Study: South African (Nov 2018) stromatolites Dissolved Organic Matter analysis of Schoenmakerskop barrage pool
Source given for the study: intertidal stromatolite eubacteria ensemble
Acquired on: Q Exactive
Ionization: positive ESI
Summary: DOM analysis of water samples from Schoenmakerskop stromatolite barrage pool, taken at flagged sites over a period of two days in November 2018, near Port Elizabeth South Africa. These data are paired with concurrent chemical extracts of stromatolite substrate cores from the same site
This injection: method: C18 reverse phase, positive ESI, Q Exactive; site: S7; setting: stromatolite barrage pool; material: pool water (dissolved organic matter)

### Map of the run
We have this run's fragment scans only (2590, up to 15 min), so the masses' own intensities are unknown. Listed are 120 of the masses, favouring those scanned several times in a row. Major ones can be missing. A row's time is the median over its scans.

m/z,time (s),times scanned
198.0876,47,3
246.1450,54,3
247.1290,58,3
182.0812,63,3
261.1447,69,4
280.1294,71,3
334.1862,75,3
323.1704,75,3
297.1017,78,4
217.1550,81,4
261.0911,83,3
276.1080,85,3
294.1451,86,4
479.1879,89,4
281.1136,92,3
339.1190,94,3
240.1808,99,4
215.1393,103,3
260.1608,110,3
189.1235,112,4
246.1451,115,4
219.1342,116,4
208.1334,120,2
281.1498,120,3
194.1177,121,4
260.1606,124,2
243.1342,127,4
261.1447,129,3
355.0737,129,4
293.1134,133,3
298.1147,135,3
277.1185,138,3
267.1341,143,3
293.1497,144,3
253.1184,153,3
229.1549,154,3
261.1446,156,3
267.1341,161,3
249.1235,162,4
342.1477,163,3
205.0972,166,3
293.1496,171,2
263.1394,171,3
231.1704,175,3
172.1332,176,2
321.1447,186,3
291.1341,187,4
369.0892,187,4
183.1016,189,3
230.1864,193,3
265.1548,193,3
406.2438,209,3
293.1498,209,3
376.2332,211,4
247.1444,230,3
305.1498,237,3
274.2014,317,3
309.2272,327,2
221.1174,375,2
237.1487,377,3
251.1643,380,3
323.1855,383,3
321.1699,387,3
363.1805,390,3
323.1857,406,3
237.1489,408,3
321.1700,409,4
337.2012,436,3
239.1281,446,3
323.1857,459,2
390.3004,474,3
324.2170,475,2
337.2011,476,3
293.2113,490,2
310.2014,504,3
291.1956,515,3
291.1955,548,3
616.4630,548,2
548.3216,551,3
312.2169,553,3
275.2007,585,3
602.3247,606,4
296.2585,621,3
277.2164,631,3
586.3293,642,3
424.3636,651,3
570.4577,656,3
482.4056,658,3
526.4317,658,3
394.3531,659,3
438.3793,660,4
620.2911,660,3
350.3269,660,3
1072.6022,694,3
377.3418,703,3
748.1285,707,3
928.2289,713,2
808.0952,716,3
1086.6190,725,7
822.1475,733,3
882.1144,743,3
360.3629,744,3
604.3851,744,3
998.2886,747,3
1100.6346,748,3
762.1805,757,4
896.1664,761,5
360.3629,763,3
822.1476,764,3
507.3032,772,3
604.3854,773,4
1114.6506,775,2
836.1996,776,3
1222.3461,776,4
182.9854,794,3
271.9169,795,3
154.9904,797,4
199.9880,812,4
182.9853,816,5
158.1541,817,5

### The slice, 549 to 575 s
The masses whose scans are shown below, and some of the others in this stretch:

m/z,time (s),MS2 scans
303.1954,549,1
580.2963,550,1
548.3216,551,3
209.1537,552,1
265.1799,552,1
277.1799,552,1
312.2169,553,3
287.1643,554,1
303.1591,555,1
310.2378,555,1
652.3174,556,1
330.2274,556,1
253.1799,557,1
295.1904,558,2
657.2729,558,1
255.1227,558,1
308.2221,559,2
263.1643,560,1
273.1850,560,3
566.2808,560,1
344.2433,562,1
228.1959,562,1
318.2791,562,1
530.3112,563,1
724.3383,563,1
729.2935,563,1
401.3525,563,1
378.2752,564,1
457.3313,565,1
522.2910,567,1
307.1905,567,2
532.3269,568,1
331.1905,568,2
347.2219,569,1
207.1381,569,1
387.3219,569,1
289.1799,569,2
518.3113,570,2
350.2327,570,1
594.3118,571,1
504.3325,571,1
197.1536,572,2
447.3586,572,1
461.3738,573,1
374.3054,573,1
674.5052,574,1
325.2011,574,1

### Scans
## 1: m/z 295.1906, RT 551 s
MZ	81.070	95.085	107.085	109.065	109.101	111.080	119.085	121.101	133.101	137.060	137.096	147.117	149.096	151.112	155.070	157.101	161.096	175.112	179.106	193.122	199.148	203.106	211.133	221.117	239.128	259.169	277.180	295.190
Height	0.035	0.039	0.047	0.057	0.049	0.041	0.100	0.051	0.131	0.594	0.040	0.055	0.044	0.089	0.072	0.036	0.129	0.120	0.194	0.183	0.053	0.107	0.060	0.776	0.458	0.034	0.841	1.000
The ion is C17H27O4+.
Assigned peaks:
- 81.070 C6H9+
- 95.085 C7H11+
- 107.085 C8H11+ (loss of C9H16O4)
- 109.065 C7H9O+ (loss of C10H18O3)
- 109.101 C8H13+ (loss of C9H14O4)
- 111.080 C7H11O+ (loss of C10H16O3)
- 119.085 C9H11+ (loss of C8H16O4)
- 137.060 C8H9O2+ (loss of C9H18O2)
- 137.096 C9H13O+ (loss of C8H14O3)
- 147.117 C11H15+ (loss of C6H12O4)
- 149.096 C10H13O+ (loss of C7H14O3)
- 151.112 C10H15O+ (loss of C7H12O3)
- 155.070 C8H11O3+ (loss of C9H16O)
- 157.101 C12H13+
- 161.096 C11H13O+ (loss of C6H14O3)
- 175.112 C12H15O+ (loss of C5H12O3)
- 179.106 C11H15O2+ (loss of C6H12O2)
- 193.122 C12H17O2+ (loss of C5H10O2)
- 199.148 C15H19+
- 211.133 C12H19O3+ (loss of C5H8O)
- 221.117 C13H17O3+ (loss of C4H10O)
- 239.128 C13H19O4+ (loss of C4H8)
- 259.169 C17H23O2+ (loss of 2 H2O)
- 277.180 C17H25O3+ (loss of H2O)
- 295.190 precursor

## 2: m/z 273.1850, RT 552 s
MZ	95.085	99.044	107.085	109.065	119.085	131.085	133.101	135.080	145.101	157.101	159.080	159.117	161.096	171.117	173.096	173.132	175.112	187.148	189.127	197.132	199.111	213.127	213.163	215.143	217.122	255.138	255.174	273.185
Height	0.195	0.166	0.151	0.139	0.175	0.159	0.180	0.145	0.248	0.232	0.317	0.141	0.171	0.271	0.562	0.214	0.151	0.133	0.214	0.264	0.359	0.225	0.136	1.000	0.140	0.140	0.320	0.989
The ion is C18H25O2+.
Assigned peaks:
- 95.085 C7H11+ (loss of C11H14O2)
- 99.044 C5H7O2+ (loss of C13H18)
- 107.085 C8H11+ (loss of C10H14O2)
- 109.065 C7H9O+ (loss of C11H16O)
- 119.085 C9H11+ (loss of C9H14O2)
- 131.085 C10H11+ (loss of C8H14O2)
- 135.080 C9H11O+ (loss of C9H14O)
- 145.101 C11H13+ (loss of C7H12O2)
- 157.101 C12H13+ (loss of C6H12O2)
- 159.080 C11H11O+ (loss of C7H14O)
- 159.117 C12H15+ (loss of C6H10O2)
- 161.096 C11H13O+ (loss of C7H12O)
- 171.117 C13H15+ (loss of C5H10O2)
- 173.096 C12H13O+ (loss of C6H12O)
- 173.132 C13H17+ (loss of C5H8O2)
- 175.112 C12H15O+ (loss of C6H10O)
- 187.148 C14H19+ (loss of C4H6O2)
- 189.127 C13H17O+ (loss of C5H8O)
- 197.132 C15H17+ (loss of C3H8O2)
- 199.111 C14H15O+ (loss of C4H10O)
- 213.127 C15H17O+ (loss of C3H8O)
- 213.163 C16H21+ (loss of C2H4O2)
- 215.143 C15H19O+ (loss of C3H6O)
- 217.122 C14H17O2+ (loss of C4H8)
- 255.174 C18H23O+ (loss of H2O)
- 273.185 precursor

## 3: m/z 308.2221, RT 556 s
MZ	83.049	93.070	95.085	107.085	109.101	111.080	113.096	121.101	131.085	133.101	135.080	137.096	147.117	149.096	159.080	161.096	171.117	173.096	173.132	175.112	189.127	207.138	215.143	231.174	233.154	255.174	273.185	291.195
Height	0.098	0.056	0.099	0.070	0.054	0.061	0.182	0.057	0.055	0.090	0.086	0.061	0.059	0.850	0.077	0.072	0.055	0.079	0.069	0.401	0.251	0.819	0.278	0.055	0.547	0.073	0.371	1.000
The ion is C18H30NO3+.
Assigned peaks:
- 83.049 C5H7O+
- 93.070 C7H9+
- 95.085 C7H11+
- 107.085 C8H11+
- 109.101 C8H13+ (loss of C10H17NO3)
- 111.080 C7H11O+ (loss of C11H19NO2)
- 113.096 C7H13O+ (loss of C11H17NO2)
- 131.085 C10H11+ (loss of C8H19NO3)
- 135.080 C9H11O+ (loss of C9H19NO2)
- 137.096 C9H13O+ (loss of C9H17NO2)
- 147.117 C11H15+ (loss of C7H15NO3)
- 149.096 C10H13O+ (loss of C8H17NO2)
- 159.080 C11H11O+
- 161.096 C11H13O+ (loss of C7H17NO2)
- 173.132 C13H17+ (loss of C5H13NO3)
- 175.112 C12H15O+ (loss of C6H15NO2)
- 189.127 C13H17O+ (loss of C5H13NO2)
- 207.138 C13H19O2+ (loss of C5H11NO)
- 215.143 C15H19O+
- 231.174 C16H23O+ (loss of C2H7NO2)
- 233.154 C15H21O2+ (loss of C3H9NO)
- 255.174 C18H23O+ (loss of 2 H2O + NH3)
- 273.185 C18H25O2+ (loss of H2O + NH3)
- 291.195 C18H27O3+ (loss of NH3)

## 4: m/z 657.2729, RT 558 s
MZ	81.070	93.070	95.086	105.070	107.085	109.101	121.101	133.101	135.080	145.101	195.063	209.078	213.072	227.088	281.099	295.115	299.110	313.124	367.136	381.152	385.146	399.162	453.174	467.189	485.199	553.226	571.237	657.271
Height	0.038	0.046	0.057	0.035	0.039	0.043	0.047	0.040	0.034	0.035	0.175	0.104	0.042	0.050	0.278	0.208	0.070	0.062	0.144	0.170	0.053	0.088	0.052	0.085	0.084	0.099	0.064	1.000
Ion C29H46NaO15+, likely [M+Na]+ of C29H46O15; structure open. Likely class: Carboxylic acids and derivatives.
Assigned peaks:
- 81.070 C6H9+
- 93.070 C7H9+
- 95.086 C7H11+
- 105.070 C8H9+
- 107.085 C8H11+
- 109.101 C8H13+
- 135.080 C9H11O+
- 145.101 C11H13+
- 195.063 C8H12NaO4+
- 209.078 C9H14NaO4+
- 213.072 C8H14NaO5+
- 281.099 C12H18NaO6+
- 295.115 C13H20NaO6+
- 299.110 C12H20NaO7+
- 367.136 C16H24NaO8+
- 381.152 C17H26NaO8+
- 385.146 C16H26NaO9+
- 399.162 C17H28NaO9+
- 485.199 C21H34NaO11+ (loss of C8H12O4)
- 553.226 C25H38NaO12+ (loss of C4H8O3)
- 657.271 precursor

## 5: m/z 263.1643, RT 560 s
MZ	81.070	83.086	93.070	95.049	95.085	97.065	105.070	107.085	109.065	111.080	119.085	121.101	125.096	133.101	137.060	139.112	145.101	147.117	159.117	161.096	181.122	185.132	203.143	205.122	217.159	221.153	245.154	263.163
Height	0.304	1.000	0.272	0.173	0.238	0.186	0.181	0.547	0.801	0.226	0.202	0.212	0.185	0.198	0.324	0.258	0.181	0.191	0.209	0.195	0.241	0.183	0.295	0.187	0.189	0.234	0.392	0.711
The ion is C16H23O3+.
Assigned peaks:
- 81.070 C6H9+ (loss of C10H14O3)
- 83.086 C6H11+ (loss of C10H12O3)
- 93.070 C7H9+ (loss of C9H14O3)
- 95.049 C6H7O+ (loss of C10H16O2)
- 95.085 C7H11+ (loss of C9H12O3)
- 97.065 C6H9O+ (loss of C10H14O2)
- 105.070 C8H9+ (loss of C8H14O3)
- 107.085 C8H11+ (loss of C8H12O3)
- 109.065 C7H9O+ (loss of C9H14O2)
- 111.080 C7H11O+ (loss of C9H12O2)
- 119.085 C9H11+ (loss of C7H12O3)
- 125.096 C8H13O+ (loss of C8H10O2)
- 137.060 C8H9O2+ (loss of C8H14O)
- 139.112 C9H15O+ (loss of C7H8O2)
- 145.101 C11H13+ (loss of C5H10O3)
- 147.117 C11H15+ (loss of C5H8O3)
- 159.117 C12H15+ (loss of C4H8O3)
- 161.096 C11H13O+ (loss of C5H10O2)
- 181.122 C11H17O2+ (loss of C5H6O)
- 185.132 C14H17+ (loss of C2H6O3)
- 203.143 C14H19O+ (loss of C2H4O2)
- 205.122 C13H17O2+ (loss of C3H6O)
- 217.159 C15H21O+ (loss of CH2O2)
- 221.153 C14H21O2+ (loss of C2H2O)
- 245.154 C16H21O2+ (loss of H2O)
- 263.163 precursor

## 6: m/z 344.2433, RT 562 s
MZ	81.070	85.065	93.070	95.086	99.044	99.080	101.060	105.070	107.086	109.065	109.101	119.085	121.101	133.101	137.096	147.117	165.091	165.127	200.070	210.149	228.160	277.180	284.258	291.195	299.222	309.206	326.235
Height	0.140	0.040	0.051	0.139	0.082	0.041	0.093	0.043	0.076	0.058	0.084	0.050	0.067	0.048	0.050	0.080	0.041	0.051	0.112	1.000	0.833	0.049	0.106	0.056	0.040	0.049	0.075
The ion is C18H34NO5+.
Assigned peaks:
- 81.070 C6H9+
- 85.065 C5H9O+
- 93.070 C7H9+
- 95.086 C7H11+
- 99.044 C5H7O2+
- 99.080 C6H11O+
- 101.060 C5H9O2+
- 105.070 C8H9+
- 107.086 C8H11+
- 109.065 C7H9O+
- 109.101 C8H13+
- 119.085 C9H11+
- 137.096 C9H13O+
- 147.117 C11H15+
- 165.091 C10H13O2+
- 165.127 C11H17O+ (loss of C7H17NO4)
- 210.149 C12H20NO2+ (loss of C6H14O3)
- 228.160 C12H22NO3+ (loss of C6H12O2)
- 277.180 C17H25O3+
- 291.195 C18H27O3+ (loss of 2 H2O + NH3)
- 299.222 C17H31O4+ (loss of CH3NO)
- 309.206 C18H29O4+ (loss of H2O + NH3)

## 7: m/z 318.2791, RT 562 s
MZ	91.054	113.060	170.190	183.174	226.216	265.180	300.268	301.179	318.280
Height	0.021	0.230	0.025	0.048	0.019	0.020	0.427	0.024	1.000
The ion is C21H36NO+.
Assigned peaks:
- 91.054 C7H7+
- 170.190 C11H24N+ (loss of C10H12O)
- 183.174 C12H23O+ (loss of C9H13N)
- 226.216 C14H28NO+ (loss of C7H8)
- 300.268 C21H34N+ (loss of H2O)
- 318.280 precursor

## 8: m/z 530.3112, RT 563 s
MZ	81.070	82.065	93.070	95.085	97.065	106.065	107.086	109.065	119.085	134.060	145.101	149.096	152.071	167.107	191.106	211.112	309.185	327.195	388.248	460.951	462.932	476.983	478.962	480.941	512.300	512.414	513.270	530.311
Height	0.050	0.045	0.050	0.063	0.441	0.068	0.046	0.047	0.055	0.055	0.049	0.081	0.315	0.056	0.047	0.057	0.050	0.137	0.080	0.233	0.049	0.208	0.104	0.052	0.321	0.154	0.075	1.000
The ion is C30H44NO7+. Another ion of the same compound would help confirm this.
Assigned peaks:
- 81.070 C6H9+
- 82.065 C5H8N+
- 93.070 C7H9+
- 95.085 C7H11+
- 97.065 C6H9O+
- 106.065 C7H8N+
- 107.086 C8H11+
- 109.065 C7H9O+
- 119.085 C9H11+
- 134.060 C8H8NO+
- 145.101 C11H13+
- 149.096 C10H13O+
- 152.071 C8H10NO2+
- 167.107 C10H15O2+
- 191.106 C12H15O2+
- 211.112 C15H15O+
- 309.185 C21H25O2+
- 327.195 C21H27O3+
- 388.248 C23H34NO4+ (loss of C7H10O3)
- 512.300 C30H42NO6+ (loss of H2O)
- 530.311 precursor

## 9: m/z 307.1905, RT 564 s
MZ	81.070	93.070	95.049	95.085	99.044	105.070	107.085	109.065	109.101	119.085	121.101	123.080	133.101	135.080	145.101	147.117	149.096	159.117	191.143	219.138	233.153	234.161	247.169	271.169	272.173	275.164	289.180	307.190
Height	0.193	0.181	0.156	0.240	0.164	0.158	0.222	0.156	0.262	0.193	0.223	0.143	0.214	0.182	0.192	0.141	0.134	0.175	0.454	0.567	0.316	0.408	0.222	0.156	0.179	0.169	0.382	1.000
The ion is C18H27O4+.
Assigned peaks:
- 81.070 C6H9+
- 93.070 C7H9+
- 95.049 C6H7O+
- 95.085 C7H11+
- 99.044 C5H7O2+
- 105.070 C8H9+
- 107.085 C8H11+
- 109.065 C7H9O+ (loss of C11H18O3)
- 109.101 C8H13+ (loss of C10H14O4)
- 119.085 C9H11+ (loss of C9H16O4)
- 135.080 C9H11O+ (loss of C9H16O3)
- 145.101 C11H13+ (loss of C7H14O4)
- 147.117 C11H15+ (loss of C7H12O4)
- 149.096 C10H13O+ (loss of C8H14O3)
- 159.117 C12H15+ (loss of C6H12O4)
- 191.143 C13H19O+ (loss of C5H8O3)
- 219.138 C14H19O2+ (loss of C4H8O2)
- 233.153 C15H21O2+ (loss of C3H6O2)
- 234.161 C15H22O2+•
- 247.169 C16H23O2+ (loss of C2H4O2)
- 271.169 C18H23O2+ (loss of 2 H2O)
- 275.164 C17H23O3+ (loss of CH4O)
- 289.180 C18H25O3+ (loss of H2O)
- 307.190 precursor

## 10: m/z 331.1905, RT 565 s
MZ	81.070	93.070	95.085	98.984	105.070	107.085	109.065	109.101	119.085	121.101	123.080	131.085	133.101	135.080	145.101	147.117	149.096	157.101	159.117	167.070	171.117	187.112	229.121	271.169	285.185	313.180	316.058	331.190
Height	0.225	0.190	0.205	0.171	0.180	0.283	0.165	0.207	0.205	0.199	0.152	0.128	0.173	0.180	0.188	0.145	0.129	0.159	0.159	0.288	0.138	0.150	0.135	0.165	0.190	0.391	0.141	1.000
The ion is C20H27O4+.
Assigned peaks:
- 81.070 C6H9+
- 93.070 C7H9+
- 95.085 C7H11+
- 105.070 C8H9+
- 107.085 C8H11+
- 109.065 C7H9O+
- 109.101 C8H13+
- 119.085 C9H11+
- 131.085 C10H11+
- 135.080 C9H11O+ (loss of C11H16O3)
- 145.101 C11H13+ (loss of C9H14O4)
- 147.117 C11H15+ (loss of C9H12O4)
- 149.096 C10H13O+ (loss of C10H14O3)
- 157.101 C12H13+ (loss of C8H14O4)
- 159.117 C12H15+ (loss of C8H12O4)
- 167.070 C9H11O3+ (loss of C11H16O)
- 171.117 C13H15+ (loss of C7H12O4)
- 187.112 C13H15O+ (loss of C7H12O3)
- 229.121 C15H17O2+ (loss of C5H10O2)
- 271.169 C18H23O2+ (loss of C2H4O2)
- 285.185 C19H25O2+ (loss of CH2O2)
- 313.180 C20H25O3+ (loss of H2O)
- 331.190 precursor

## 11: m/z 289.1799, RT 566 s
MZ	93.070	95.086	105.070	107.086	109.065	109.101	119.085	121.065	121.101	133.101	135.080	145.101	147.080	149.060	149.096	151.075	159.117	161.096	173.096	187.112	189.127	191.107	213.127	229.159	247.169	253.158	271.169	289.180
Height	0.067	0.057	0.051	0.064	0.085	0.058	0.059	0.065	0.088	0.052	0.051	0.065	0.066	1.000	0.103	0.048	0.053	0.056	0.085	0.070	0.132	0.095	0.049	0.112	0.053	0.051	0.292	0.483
The ion is C18H25O3+.
Assigned peaks:
- 93.070 C7H9+ (loss of C11H16O3)
- 95.086 C7H11+ (loss of C11H14O3)
- 105.070 C8H9+ (loss of C10H16O3)
- 107.086 C8H11+ (loss of C10H14O3)
- 109.065 C7H9O+ (loss of C11H16O2)
- 109.101 C8H13+ (loss of C10H12O3)
- 119.085 C9H11+ (loss of C9H14O3)
- 121.065 C8H9O+ (loss of C10H16O2)
- 135.080 C9H11O+ (loss of C9H14O2)
- 145.101 C11H13+ (loss of C7H12O3)
- 147.080 C10H11O+ (loss of C8H14O2)
- 149.060 C9H9O2+ (loss of C9H16O)
- 149.096 C10H13O+ (loss of C8H12O2)
- 151.075 C9H11O2+ (loss of C9H14O)
- 159.117 C12H15+ (loss of C6H10O3)
- 161.096 C11H13O+ (loss of C7H12O2)
- 173.096 C12H13O+ (loss of C6H12O2)
- 187.112 C13H15O+ (loss of C5H10O2)
- 189.127 C13H17O+ (loss of C5H8O2)
- 191.107 C12H15O2+ (loss of C6H10O)
- 213.127 C15H17O+ (loss of C3H8O2)
- 229.159 C16H21O+ (loss of C2H4O2)
- 247.169 C16H23O2+ (loss of C2H2O)
- 253.158 C18H21O+ (loss of 2 H2O)
- 271.169 C18H23O2+ (loss of H2O)
- 289.180 precursor

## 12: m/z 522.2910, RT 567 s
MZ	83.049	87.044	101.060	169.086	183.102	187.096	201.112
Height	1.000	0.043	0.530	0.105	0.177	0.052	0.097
Ion C24H44NO11+, likely [M+NH4]+ of C24H40O11; structure open. Likely class: Carboxylic acids and derivatives.
Assigned peaks:
- 83.049 C5H7O+
- 87.044 C4H7O2+
- 101.060 C5H9O2+
- 169.086 C9H13O3+
- 183.102 C10H15O3+
- 187.096 C9H15O4+
- 201.112 C10H17O4+

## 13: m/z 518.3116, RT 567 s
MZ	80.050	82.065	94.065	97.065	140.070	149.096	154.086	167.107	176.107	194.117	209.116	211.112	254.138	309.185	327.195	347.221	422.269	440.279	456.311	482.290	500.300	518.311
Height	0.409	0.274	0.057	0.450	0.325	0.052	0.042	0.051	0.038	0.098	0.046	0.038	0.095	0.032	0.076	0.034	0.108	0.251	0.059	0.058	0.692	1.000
The ion is C29H44NO7+.
Assigned peaks:
- 80.050 C5H6N+
- 82.065 C5H8N+
- 94.065 C6H8N+
- 97.065 C6H9O+
- 140.070 C7H10NO2+
- 149.096 C10H13O+
- 154.086 C8H12NO2+
- 167.107 C10H15O2+
- 176.107 C11H14NO+
- 194.117 C11H16NO2+
- 209.116 C12H17O3+
- 211.112 C15H15O+
- 254.138 C13H20NO4+
- 309.185 C21H25O2+
- 327.195 C21H27O3+ (loss of C8H17NO4)
- 347.221 C21H31O4+ (loss of C8H13NO3)
- 422.269 C27H36NO3+
- 440.279 C27H38NO4+ (loss of C2H6O3)
- 456.311 C28H42NO4+ (loss of CH2O3)
- 482.290 C29H40NO5+ (loss of 2 H2O)
- 500.300 C29H42NO6+ (loss of H2O)
- 518.311 precursor

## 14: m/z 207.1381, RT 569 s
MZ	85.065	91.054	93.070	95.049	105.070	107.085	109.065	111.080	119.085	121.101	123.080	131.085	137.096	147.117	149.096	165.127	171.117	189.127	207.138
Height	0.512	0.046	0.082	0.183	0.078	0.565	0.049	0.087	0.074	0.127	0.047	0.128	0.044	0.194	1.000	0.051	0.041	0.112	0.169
The ion is C13H19O2+.
Assigned peaks:
- 85.065 C5H9O+ (loss of C8H10O)
- 91.054 C7H7+ (loss of C6H12O2)
- 93.070 C7H9+ (loss of C6H10O2)
- 95.049 C6H7O+ (loss of C7H12O)
- 105.070 C8H9+ (loss of C5H10O2)
- 107.085 C8H11+ (loss of C5H8O2)
- 109.065 C7H9O+ (loss of C6H10O)
- 111.080 C7H11O+ (loss of C6H8O)
- 119.085 C9H11+ (loss of C4H8O2)
- 131.085 C10H11+ (loss of C3H8O2)
- 137.096 C9H13O+ (loss of C4H6O)
- 147.117 C11H15+ (loss of C2H4O2)
- 149.096 C10H13O+ (loss of C3H6O)
- 165.127 C11H17O+ (loss of C2H2O)
- 171.117 C13H15+ (loss of 2 H2O)
- 189.127 C13H17O+ (loss of H2O)
- 207.138 precursor

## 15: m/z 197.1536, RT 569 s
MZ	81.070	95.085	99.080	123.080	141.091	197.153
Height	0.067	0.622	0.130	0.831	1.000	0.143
The ion is C12H21O2+.
Assigned peaks:
- 81.070 C6H9+ (loss of C6H12O2)
- 95.085 C7H11+ (loss of C5H10O2)
- 99.080 C6H11O+ (loss of C6H10O)
- 141.091 C8H13O2+ (loss of C4H8)
- 197.153 precursor

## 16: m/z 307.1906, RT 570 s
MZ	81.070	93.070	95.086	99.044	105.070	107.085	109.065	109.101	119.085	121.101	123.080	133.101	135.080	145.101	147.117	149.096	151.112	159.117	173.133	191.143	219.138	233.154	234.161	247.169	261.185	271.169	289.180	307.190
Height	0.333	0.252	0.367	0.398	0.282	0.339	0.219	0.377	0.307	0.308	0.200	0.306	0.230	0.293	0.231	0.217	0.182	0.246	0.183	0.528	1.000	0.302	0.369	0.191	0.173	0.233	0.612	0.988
The ion is C18H27O4+.
Assigned peaks:
- 81.070 C6H9+
- 93.070 C7H9+
- 95.086 C7H11+
- 99.044 C5H7O2+
- 105.070 C8H9+
- 107.085 C8H11+
- 109.065 C7H9O+ (loss of C11H18O3)
- 109.101 C8H13+ (loss of C10H14O4)
- 119.085 C9H11+ (loss of C9H16O4)
- 135.080 C9H11O+ (loss of C9H16O3)
- 145.101 C11H13+ (loss of C7H14O4)
- 147.117 C11H15+ (loss of C7H12O4)
- 149.096 C10H13O+ (loss of C8H14O3)
- 151.112 C10H15O+ (loss of C8H12O3)
- 159.117 C12H15+ (loss of C6H12O4)
- 173.133 C13H17+ (loss of C5H10O4)
- 191.143 C13H19O+ (loss of C5H8O3)
- 219.138 C14H19O2+ (loss of C4H8O2)
- 233.154 C15H21O2+ (loss of C3H6O2)
- 234.161 C15H22O2+•
- 247.169 C16H23O2+ (loss of C2H4O2)
- 261.185 C17H25O2+ (loss of CH2O2)
- 271.169 C18H23O2+ (loss of 2 H2O)
- 289.180 C18H25O3+ (loss of H2O)
- 307.190 precursor

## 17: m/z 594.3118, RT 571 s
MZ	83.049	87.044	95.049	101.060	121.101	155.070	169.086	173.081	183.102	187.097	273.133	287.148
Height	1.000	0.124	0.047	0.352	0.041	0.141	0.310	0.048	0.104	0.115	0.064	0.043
Ion C27H48NO13+, likely [M+NH4]+ of C27H44O13; structure open.
Assigned peaks:
- 83.049 C5H7O+
- 87.044 C4H7O2+
- 95.049 C6H7O+
- 101.060 C5H9O2+
- 155.070 C8H11O3+
- 169.086 C9H13O3+
- 173.081 C8H13O4+
- 183.102 C10H15O3+
- 187.097 C9H15O4+
- 273.133 C13H21O6+
- 287.148 C14H23O6+

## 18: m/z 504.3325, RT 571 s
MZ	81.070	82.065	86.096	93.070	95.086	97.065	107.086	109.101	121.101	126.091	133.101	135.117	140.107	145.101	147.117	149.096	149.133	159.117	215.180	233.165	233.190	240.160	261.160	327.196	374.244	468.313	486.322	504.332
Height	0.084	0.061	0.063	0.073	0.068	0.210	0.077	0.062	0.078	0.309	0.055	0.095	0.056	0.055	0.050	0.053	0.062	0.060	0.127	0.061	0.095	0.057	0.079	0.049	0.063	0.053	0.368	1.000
The ion is C29H46NO6+.
Assigned peaks:
- 81.070 C6H9+
- 82.065 C5H8N+
- 86.096 C5H12N+
- 93.070 C7H9+
- 95.086 C7H11+
- 97.065 C6H9O+
- 107.086 C8H11+
- 109.101 C8H13+
- 126.091 C7H12NO+
- 135.117 C10H15+
- 140.107 C8H14NO+
- 145.101 C11H13+
- 147.117 C11H15+
- 149.096 C10H13O+
- 149.133 C11H17+
- 159.117 C12H15+
- 215.180 C16H23+
- 233.190 C16H25O+
- 240.160 C13H22NO3+
- 327.196 C21H27O3+ (loss of C8H19NO3)
- 374.244 C23H34O4+•
- 486.322 C29H44NO5+ (loss of H2O)
- 504.332 precursor

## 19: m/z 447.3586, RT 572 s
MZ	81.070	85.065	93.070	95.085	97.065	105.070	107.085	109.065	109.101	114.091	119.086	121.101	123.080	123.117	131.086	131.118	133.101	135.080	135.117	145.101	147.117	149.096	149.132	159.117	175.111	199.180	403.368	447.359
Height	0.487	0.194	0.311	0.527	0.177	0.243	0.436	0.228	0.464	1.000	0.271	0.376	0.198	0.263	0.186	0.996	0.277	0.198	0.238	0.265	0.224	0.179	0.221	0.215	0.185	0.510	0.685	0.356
Ion C27H47N2O3+, likely [M+H]+ of C27H46N2O3; structure open.
Assigned peaks:
- 81.070 C6H9+
- 85.065 C5H9O+
- 93.070 C7H9+
- 95.085 C7H11+
- 97.065 C6H9O+
- 105.070 C8H9+
- 107.085 C8H11+
- 109.065 C7H9O+
- 109.101 C8H13+
- 114.091 C6H12NO+
- 119.086 C9H11+
- 123.117 C9H15+
- 131.086 C10H11+
- 131.118 C6H15N2O+
- 135.080 C9H11O+
- 135.117 C10H15+
- 145.101 C11H13+
- 147.117 C11H15+
- 149.096 C10H13O+
- 149.132 C11H17+
- 159.117 C12H15+
- 175.111 C12H15O+
- 199.180 C11H23N2O+
- 403.368 C26H47N2O+ (loss of CO2)
- 447.359 precursor

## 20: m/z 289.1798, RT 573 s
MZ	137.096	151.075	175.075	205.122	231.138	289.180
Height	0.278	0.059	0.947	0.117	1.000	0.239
The ion is C18H25O3+.
Assigned peaks:
- 137.096 C9H13O+ (loss of C9H12O2)
- 151.075 C9H11O2+ (loss of C9H14O)
- 175.075 C11H11O2+ (loss of C7H14O)
- 205.122 C13H17O2+ (loss of C5H8O)
- 231.138 C15H19O2+ (loss of C3H6O)
- 289.180 precursor

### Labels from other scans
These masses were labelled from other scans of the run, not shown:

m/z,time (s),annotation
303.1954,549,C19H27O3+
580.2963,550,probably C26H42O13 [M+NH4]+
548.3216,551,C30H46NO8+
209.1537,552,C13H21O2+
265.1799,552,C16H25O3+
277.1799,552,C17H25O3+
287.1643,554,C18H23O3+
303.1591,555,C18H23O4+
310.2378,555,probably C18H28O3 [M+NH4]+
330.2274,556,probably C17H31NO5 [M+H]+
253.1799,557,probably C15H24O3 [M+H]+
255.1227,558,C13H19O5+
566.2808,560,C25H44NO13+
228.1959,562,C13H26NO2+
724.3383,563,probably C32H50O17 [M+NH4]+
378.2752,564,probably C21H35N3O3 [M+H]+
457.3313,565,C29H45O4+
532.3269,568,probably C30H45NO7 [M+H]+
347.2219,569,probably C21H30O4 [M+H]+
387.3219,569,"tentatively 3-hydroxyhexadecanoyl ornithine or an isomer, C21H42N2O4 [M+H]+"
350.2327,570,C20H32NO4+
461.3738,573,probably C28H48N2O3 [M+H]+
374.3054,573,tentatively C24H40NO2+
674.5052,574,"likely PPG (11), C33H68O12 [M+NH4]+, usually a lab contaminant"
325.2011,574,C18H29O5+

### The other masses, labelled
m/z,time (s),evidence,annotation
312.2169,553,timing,probably [M+H-H2O]+ of the molecule that gives 330.2274 (C17H31NO5)
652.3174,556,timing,probably [M+NH4]+ of the molecule that gives 657.2729 (C29H46O15)
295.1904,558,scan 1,C17H27O4+
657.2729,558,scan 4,probably C29H46O15 [M+Na]+
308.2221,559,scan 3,C18H30NO3+
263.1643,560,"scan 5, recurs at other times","C16H23O3+ (perhaps background, or a peak's tail)"
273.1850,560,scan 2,C18H25O2+
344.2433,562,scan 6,C18H34NO5+
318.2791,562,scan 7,C21H36NO+
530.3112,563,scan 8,probably C30H44NO7+
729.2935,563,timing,probably [M+Na]+ of the molecule that gives 724.3383 (C32H50O17)
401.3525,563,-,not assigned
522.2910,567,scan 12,probably C24H40O11 [M+NH4]+
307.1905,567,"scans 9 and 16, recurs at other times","C18H27O4+ (perhaps background, or a peak's tail)"
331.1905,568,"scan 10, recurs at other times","C20H27O4+ (perhaps background, or a peak's tail)"
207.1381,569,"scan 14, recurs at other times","C13H19O2+ (perhaps background, or a peak's tail)"
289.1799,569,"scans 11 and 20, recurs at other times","C18H25O3+ (perhaps background, or a peak's tail)"
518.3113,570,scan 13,C29H44NO7+
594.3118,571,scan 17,probably C27H44O13 [M+NH4]+
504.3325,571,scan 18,C29H46NO6+
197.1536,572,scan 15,C12H21O2+
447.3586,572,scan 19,probably C27H46N2O3 [M+H]+

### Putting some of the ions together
- At 556 s, 2 masses probably come from one molecule, C17H31NO5: 330.2274 [M+H]+ and 312.2169 [M+H-H2O]+.
- At 558 s, 2 masses probably come from one molecule, C29H46O15: 657.2729 [M+Na]+ and 652.3174 [M+NH4]+.
- At 563 s, 2 masses probably come from one molecule, C32H50O17: 724.3383 [M+NH4]+ and 729.2935 [M+Na]+.